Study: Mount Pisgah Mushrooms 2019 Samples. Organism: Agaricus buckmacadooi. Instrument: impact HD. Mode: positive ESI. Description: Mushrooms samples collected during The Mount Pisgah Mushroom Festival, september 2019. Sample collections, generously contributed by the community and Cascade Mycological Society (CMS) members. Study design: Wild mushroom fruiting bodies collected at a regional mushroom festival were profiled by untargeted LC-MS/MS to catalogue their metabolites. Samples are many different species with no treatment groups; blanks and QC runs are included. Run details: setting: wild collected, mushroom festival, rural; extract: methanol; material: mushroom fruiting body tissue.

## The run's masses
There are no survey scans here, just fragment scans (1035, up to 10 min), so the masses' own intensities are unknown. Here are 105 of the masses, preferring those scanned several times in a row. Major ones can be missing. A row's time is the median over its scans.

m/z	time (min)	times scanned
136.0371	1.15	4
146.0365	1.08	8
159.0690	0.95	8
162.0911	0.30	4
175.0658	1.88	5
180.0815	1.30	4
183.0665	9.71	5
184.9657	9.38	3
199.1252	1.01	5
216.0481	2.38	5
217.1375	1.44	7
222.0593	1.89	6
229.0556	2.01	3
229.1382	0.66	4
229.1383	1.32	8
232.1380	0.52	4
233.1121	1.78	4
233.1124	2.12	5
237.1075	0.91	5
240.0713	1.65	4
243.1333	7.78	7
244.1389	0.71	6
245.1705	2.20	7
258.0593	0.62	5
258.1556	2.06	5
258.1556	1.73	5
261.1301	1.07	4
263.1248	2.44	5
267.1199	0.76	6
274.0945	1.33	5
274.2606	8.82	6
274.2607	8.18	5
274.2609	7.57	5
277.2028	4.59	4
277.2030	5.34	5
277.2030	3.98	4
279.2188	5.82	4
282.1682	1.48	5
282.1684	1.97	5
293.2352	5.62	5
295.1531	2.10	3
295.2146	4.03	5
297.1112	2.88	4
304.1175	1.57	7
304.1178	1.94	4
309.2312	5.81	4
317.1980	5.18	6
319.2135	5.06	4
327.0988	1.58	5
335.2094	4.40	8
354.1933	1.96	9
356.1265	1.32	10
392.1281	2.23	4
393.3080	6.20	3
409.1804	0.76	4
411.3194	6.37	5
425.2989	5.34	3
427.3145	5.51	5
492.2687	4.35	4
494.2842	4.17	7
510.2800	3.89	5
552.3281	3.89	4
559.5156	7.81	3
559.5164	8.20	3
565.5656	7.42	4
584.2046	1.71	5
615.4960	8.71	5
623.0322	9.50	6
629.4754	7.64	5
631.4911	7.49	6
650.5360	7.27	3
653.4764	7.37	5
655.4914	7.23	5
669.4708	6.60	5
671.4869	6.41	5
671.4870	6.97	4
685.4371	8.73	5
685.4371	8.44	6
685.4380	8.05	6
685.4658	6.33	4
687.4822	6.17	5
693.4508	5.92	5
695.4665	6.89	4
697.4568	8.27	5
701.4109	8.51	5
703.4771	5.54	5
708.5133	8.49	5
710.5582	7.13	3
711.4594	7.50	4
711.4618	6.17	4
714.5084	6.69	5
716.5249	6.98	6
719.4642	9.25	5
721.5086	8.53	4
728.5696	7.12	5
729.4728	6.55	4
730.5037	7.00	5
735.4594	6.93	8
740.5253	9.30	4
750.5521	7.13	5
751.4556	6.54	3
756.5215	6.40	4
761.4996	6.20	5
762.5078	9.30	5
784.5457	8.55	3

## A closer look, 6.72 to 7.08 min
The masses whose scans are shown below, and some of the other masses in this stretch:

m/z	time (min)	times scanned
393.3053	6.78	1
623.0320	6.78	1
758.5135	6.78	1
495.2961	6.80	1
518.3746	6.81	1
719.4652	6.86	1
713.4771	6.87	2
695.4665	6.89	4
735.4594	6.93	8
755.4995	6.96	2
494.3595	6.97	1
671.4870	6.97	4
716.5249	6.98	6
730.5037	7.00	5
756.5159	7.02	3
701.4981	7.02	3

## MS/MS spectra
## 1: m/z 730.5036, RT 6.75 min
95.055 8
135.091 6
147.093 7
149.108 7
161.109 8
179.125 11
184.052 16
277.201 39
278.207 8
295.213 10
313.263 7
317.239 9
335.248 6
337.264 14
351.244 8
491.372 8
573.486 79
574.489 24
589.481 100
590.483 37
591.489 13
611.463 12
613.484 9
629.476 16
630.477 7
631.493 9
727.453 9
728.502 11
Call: Probably PE 34:3;O, C39H72NO9P, as [M+H]+. This scan alone may not settle the call. Confidence 0.75.
Peaks: 277.201: C14H29O5+ | 491.372: C30H51O5+ | 573.486: C37H65O4+ | 589.481: C37H65O5+ | 611.463: C32H68O8P+ | 631.493: C39H67O6+

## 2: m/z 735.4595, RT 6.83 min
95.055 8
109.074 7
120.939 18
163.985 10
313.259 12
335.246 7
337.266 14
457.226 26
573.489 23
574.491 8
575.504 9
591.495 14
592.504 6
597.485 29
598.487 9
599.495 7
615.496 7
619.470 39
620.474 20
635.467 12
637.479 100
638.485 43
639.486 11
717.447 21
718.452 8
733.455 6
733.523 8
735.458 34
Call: Tentatively the lipid PA 36:4;O (C39H69O9P, [M+Na]+). This scan alone may not settle the call. Confidence 0.52.
Peaks: 573.489: C37H65O4+ | 597.485: C37H66NaO4+ | 615.496: C37H68NaO5+ | 637.479: C39H66NaO5+ (loss of H3PO4) | 717.447: C39H67NaO8P+ (loss of H2O) | 735.458: C39H69NaO9P+ (precursor)

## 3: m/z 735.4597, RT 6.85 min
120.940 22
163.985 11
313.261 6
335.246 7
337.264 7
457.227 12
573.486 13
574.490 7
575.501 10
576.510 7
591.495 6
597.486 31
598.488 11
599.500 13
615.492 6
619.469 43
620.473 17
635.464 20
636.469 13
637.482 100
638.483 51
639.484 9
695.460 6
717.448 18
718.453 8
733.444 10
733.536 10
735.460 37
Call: Tentatively the lipid PA 36:4;O (C39H69O9P, [M+Na]+). This scan alone may not settle the call. Confidence 0.53.
Peaks: 597.486: C37H66NaO4+ | 599.500: C37H68NaO4+ | 637.482: C39H66NaO5+ (loss of H3PO4) | 717.448: C39H67NaO8P+ (loss of H2O) | 735.460: C39H69NaO9P+ (precursor)

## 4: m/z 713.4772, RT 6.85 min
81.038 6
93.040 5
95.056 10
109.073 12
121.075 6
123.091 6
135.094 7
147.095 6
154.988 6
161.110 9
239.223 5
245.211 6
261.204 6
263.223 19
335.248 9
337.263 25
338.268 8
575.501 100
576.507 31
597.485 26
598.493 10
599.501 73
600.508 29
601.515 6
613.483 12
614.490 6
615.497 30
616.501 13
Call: Appears at about the same time as scan 2, and the two masses fit one molecule, C39H69O9P, as [M+Na]+ there and [M+H]+ here. Without that clue: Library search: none. No formula scored well. Neutral losses: H3PO4 to 615.497. Fragments with one fitting formula: 123.091 C7H11N2+.

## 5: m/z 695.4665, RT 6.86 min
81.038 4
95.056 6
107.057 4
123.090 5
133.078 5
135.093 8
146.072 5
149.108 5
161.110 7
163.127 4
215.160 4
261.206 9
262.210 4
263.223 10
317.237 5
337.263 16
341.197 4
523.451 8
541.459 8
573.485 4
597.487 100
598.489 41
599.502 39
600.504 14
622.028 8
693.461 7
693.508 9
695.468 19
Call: Elutes with scan 2, and together they fit one molecule, C39H69O9P, as [M+Na]+ there and [M+H-H2O]+ here. That would make the ion C39H68O8P+.
Peaks: 261.206: C14H29O4+ | 263.223: C14H31O4+ | 541.459: C36H61O3+ | 573.485: C37H65O4+ | 597.487: C39H65O4+ (loss of H3PO4) | 599.502: C39H67O4+ (loss of HO4P) | 695.468: C39H68O8P+ (precursor)

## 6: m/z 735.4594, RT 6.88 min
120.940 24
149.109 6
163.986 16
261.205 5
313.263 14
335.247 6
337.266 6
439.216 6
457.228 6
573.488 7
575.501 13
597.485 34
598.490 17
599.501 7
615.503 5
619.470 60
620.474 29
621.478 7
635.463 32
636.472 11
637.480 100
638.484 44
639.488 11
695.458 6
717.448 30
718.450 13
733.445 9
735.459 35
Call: Tentatively the lipid PA 36:4;O (C39H69O9P, [M+Na]+). This scan alone may not settle the call. Confidence 0.54.
Peaks: 261.205: C14H29O4+ | 597.485: C37H66NaO4+ | 599.501: C37H68NaO4+ | 637.480: C39H66NaO5+ (loss of H3PO4) | 717.448: C39H67NaO8P+ (loss of H2O) | 735.459: C39H69NaO9P+ (precursor)

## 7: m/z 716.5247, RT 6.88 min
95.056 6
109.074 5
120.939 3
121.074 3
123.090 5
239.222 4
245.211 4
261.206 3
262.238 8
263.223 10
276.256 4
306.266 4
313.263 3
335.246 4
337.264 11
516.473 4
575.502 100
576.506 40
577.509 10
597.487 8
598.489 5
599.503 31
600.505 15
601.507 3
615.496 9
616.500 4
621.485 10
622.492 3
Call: PE 34:2, C39H74NO8P, [M+H]+; phosphatidylethanolamine by its class-specific fragments.
Peaks: 245.211: C14H29O3+ | 262.238: C14H32NO3+ | 263.223: C14H31O4+ | 575.502: C37H67O4+ | 597.487: C32H70O7P+ | 615.496: C39H67O5+ | 621.485: C34H70O7P+ (loss of C5H5NO)

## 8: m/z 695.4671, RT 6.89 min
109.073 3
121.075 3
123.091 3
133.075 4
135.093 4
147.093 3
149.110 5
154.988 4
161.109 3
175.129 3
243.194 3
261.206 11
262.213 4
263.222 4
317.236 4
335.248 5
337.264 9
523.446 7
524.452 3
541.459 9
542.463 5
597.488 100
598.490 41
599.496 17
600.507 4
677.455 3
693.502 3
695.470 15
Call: Comes out with scan 2, and together they fit one molecule, C39H69O9P, as [M+Na]+ there and [M+H-H2O]+ here. That would make the ion C39H68O8P+.
Peaks: 154.988: C6H4O3P+ | 261.206: C14H29O4+ | 263.222: C14H31O4+ | 541.459: C36H61O3+ | 597.488: C39H65O4+ (loss of H3PO4) | 695.470: C39H68O8P+ (precursor)

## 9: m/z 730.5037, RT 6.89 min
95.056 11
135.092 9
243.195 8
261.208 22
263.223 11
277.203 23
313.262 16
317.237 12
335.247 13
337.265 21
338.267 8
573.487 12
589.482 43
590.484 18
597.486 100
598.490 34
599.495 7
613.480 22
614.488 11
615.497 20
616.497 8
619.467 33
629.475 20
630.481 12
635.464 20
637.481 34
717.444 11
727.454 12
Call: Ion formula probably C39H73NO9P+. This scan alone may not settle the call.

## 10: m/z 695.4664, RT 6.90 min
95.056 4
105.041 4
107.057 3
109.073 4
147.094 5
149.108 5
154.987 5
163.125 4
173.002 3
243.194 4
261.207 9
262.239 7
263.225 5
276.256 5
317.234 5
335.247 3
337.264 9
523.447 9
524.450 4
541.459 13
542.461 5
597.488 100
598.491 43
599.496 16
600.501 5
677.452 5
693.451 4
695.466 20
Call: Appears at about the same time as scan 2, and the two masses fit one molecule, C39H69O9P, as [M+Na]+ there and [M+H-H2O]+ here. So this ion is probably C39H68O8P+.
Peaks: 261.207: C14H29O4+ | 541.459: C36H61O3+ | 597.488: C39H65O4+ (loss of H3PO4) | 677.452: C39H66O7P+ (loss of H2O) | 695.466: C39H68O8P+ (precursor)

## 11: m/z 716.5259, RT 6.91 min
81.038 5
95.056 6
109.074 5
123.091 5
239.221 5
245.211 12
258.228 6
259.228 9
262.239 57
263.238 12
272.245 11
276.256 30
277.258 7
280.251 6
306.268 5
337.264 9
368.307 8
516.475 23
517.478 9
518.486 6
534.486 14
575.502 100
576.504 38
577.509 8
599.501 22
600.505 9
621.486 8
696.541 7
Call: Fragments are those of a phosphatidylethanolamine. Mass fits PE 34:2, C39H74NO8P, as [M+H]+.
Peaks: 245.211: C14H29O3+ | 259.228: C15H31O3+ | 262.239: C14H32NO3+ | 263.238: C18H31O+ | 534.486: C34H64NO3+ | 575.502: C37H67O4+ | 621.486: C34H70O7P+ (loss of C5H5NO)

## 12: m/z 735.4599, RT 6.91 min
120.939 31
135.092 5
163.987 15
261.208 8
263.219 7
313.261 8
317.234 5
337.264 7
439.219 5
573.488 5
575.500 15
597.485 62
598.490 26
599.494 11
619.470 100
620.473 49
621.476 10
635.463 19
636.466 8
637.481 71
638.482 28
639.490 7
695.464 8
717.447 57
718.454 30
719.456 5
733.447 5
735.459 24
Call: Ion formula probably C39H69NaO9P+. This scan alone may not settle the call. Confidence 0.79.
Peaks: 597.485: C37H66NaO4+ | 637.481: C39H66NaO5+ (loss of H3PO4) | 717.447: C39H67NaO8P+ (loss of H2O) | 718.454: C39H68NaO8P+• | 735.459: C39H69NaO9P+ (precursor)

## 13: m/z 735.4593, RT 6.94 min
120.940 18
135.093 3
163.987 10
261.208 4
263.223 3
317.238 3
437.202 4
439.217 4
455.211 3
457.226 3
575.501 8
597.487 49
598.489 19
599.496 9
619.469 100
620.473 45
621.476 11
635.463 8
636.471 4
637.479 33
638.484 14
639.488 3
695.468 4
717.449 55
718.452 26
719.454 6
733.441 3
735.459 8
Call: Ion formula probably C39H69NaO9P+. This scan alone may not settle the call.

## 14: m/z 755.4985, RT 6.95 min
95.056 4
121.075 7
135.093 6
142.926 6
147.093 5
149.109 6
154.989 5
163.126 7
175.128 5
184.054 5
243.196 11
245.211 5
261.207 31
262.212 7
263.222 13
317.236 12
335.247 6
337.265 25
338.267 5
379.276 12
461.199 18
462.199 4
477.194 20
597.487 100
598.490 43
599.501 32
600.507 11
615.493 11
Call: Ion formula probably C41H71O12+. Another ion of the same compound would help confirm this. Confidence 0.56.
Peaks: 243.196: C14H27O3+ | 245.211: C14H29O3+ | 261.207: C14H29O4+ | 263.222: C14H31O4+ | 461.199: C21H33O11+ | 597.487: C39H65O4+ | 599.501: C39H67O4+

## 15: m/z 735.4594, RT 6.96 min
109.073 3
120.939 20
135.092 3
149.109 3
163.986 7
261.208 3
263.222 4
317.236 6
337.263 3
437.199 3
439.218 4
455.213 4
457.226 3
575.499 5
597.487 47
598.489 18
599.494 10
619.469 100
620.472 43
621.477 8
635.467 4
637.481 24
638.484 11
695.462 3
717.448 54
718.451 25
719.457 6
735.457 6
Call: Ion formula probably C39H69NaO9P+. This scan alone may not settle the call.

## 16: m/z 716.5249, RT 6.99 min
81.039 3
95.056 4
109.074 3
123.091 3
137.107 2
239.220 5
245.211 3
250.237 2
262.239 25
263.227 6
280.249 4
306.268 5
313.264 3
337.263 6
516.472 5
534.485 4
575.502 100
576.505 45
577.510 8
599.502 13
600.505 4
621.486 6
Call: Lipid: PE 34:2 (C39H74NO8P, [M+H]+). Sum composition; the individual chains are not resolved.
Peaks: 262.239: C14H32NO3+ | 575.502: C37H67O4+ | 621.486: C34H70O7P+ (loss of C5H5NO)

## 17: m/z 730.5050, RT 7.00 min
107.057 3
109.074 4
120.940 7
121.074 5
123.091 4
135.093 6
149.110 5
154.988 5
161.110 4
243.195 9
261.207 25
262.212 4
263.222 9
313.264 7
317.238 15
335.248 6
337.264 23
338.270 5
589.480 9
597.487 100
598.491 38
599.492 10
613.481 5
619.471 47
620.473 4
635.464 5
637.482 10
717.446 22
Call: Ion formula probably C39H73NO9P+. This scan alone may not settle the call.

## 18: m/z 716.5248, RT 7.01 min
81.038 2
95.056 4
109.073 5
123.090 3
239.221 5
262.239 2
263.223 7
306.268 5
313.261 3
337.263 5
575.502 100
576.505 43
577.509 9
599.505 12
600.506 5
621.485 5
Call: PE 34:2, C39H74NO8P, [M+H]+; phosphatidylethanolamine by its class-specific fragments. Sum composition; the individual chains are not resolved.
Peaks: 263.223: C14H31O4+ | 575.502: C37H67O4+ | 621.485: C34H70O7P+ (loss of C5H5NO)

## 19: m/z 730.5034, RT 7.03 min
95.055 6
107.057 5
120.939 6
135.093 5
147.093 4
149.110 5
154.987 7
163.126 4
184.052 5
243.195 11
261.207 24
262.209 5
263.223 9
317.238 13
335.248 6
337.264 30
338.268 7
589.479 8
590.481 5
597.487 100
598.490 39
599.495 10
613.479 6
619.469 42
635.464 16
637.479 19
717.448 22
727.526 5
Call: Ion formula probably C39H73NO9P+. This scan alone may not settle the call.

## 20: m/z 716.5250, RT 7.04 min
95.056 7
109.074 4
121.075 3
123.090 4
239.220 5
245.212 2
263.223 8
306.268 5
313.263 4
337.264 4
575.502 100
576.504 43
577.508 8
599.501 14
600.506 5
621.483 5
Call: Fragments are those of a phosphatidylethanolamine. Mass fits PE 34:2, C39H74NO8P, as [M+H]+.
Peaks: 263.223: C14H31O4+ | 575.502: C37H67O4+ | 621.483: C34H70O7P+ (loss of C5H5NO)

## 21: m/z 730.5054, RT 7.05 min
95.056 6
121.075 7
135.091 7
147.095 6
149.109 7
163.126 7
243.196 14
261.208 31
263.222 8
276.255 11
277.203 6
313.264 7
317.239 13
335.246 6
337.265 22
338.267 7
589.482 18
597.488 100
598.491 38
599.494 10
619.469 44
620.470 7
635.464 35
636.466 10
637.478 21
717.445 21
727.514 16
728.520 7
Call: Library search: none. No formula scored well. Neutral losses: C2H8NO4P to 589.482. Fragments with one fitting formula: 135.091 C8H11N2+, 121.075 C7H9N2+.

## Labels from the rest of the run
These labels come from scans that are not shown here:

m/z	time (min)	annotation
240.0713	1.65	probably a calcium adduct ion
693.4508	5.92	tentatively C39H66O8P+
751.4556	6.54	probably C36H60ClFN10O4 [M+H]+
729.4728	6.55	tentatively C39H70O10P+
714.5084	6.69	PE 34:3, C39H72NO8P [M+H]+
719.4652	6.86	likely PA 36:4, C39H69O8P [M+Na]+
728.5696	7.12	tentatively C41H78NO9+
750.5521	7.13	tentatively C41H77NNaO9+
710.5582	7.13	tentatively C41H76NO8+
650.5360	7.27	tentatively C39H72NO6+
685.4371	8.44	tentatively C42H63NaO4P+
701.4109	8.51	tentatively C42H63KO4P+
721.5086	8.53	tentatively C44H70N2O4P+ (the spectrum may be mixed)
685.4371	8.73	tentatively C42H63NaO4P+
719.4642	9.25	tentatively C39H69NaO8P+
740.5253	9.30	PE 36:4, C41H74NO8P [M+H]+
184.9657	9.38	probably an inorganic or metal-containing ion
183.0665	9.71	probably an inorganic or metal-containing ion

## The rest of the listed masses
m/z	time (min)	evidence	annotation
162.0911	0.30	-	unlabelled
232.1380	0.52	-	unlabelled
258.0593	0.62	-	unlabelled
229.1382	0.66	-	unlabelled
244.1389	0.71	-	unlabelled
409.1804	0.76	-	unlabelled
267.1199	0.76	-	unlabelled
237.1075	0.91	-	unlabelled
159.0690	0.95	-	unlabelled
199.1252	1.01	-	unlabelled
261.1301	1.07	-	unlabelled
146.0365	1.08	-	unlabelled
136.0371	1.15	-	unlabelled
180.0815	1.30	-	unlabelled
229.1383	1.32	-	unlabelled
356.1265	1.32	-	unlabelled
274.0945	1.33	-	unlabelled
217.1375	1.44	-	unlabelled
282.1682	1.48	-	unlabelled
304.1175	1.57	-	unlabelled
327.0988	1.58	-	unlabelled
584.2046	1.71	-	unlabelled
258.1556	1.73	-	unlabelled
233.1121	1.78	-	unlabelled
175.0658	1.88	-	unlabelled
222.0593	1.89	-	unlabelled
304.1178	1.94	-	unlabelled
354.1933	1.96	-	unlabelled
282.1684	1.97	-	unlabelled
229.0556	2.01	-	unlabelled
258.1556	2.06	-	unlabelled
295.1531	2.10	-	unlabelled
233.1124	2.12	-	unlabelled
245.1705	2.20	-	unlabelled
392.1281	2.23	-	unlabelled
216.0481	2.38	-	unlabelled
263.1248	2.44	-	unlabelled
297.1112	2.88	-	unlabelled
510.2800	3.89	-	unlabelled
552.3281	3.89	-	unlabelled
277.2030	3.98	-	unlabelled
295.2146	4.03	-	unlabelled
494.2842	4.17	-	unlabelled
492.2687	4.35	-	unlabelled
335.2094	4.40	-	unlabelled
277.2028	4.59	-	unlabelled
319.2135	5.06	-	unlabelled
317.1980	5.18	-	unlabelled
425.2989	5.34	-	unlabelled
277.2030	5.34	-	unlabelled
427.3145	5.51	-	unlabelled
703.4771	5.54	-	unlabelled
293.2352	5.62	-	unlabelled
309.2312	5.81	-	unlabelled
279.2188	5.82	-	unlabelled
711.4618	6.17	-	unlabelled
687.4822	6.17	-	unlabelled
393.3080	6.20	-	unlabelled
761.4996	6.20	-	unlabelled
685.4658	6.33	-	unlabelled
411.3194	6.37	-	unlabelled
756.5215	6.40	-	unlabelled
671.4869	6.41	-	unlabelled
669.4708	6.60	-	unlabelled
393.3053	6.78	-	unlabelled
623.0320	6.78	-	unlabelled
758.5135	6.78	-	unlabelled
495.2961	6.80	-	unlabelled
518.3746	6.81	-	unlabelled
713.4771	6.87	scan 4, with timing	probably [M+H]+ of the molecule that gives 735.4594 (tentatively PA 36:4;O)
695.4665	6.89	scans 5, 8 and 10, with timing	probably [M+H-H2O]+ of the molecule that gives 735.4594 (tentatively PA 36:4;O)
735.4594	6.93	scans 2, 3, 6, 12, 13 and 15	tentatively PA 36:4;O, C39H69O9P [M+Na]+
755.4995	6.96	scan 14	tentatively C41H71O12+
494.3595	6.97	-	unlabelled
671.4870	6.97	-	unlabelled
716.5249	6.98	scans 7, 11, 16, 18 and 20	PE 34:2, C39H74NO8P [M+H]+
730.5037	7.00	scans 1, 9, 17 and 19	likely PE 34:3;O, C39H72NO9P [M+H]+
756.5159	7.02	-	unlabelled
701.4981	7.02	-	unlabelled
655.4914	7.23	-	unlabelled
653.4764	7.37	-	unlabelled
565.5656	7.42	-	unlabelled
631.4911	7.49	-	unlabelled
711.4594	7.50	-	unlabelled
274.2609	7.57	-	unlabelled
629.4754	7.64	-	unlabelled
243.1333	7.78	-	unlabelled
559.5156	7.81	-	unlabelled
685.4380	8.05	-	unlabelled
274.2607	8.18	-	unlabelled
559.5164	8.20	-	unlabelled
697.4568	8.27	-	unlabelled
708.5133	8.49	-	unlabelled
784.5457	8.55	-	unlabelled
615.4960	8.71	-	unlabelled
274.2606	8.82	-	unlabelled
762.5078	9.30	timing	probably [M+Na]+ of the molecule that gives 740.5253 (PE 36:4)
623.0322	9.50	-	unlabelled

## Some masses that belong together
- At 6.93 min, 3 masses probably come from one molecule, tentatively PA 36:4;O (C39H69O9P): 735.4594 [M+Na]+, 713.4771 [M+H]+ and 695.4665 [M+H-H2O]+.
- At 9.30 min, 2 masses probably come from one molecule, PE 36:4 (C41H74NO8P): 740.5253 [M+H]+ and 762.5078 [M+Na]+.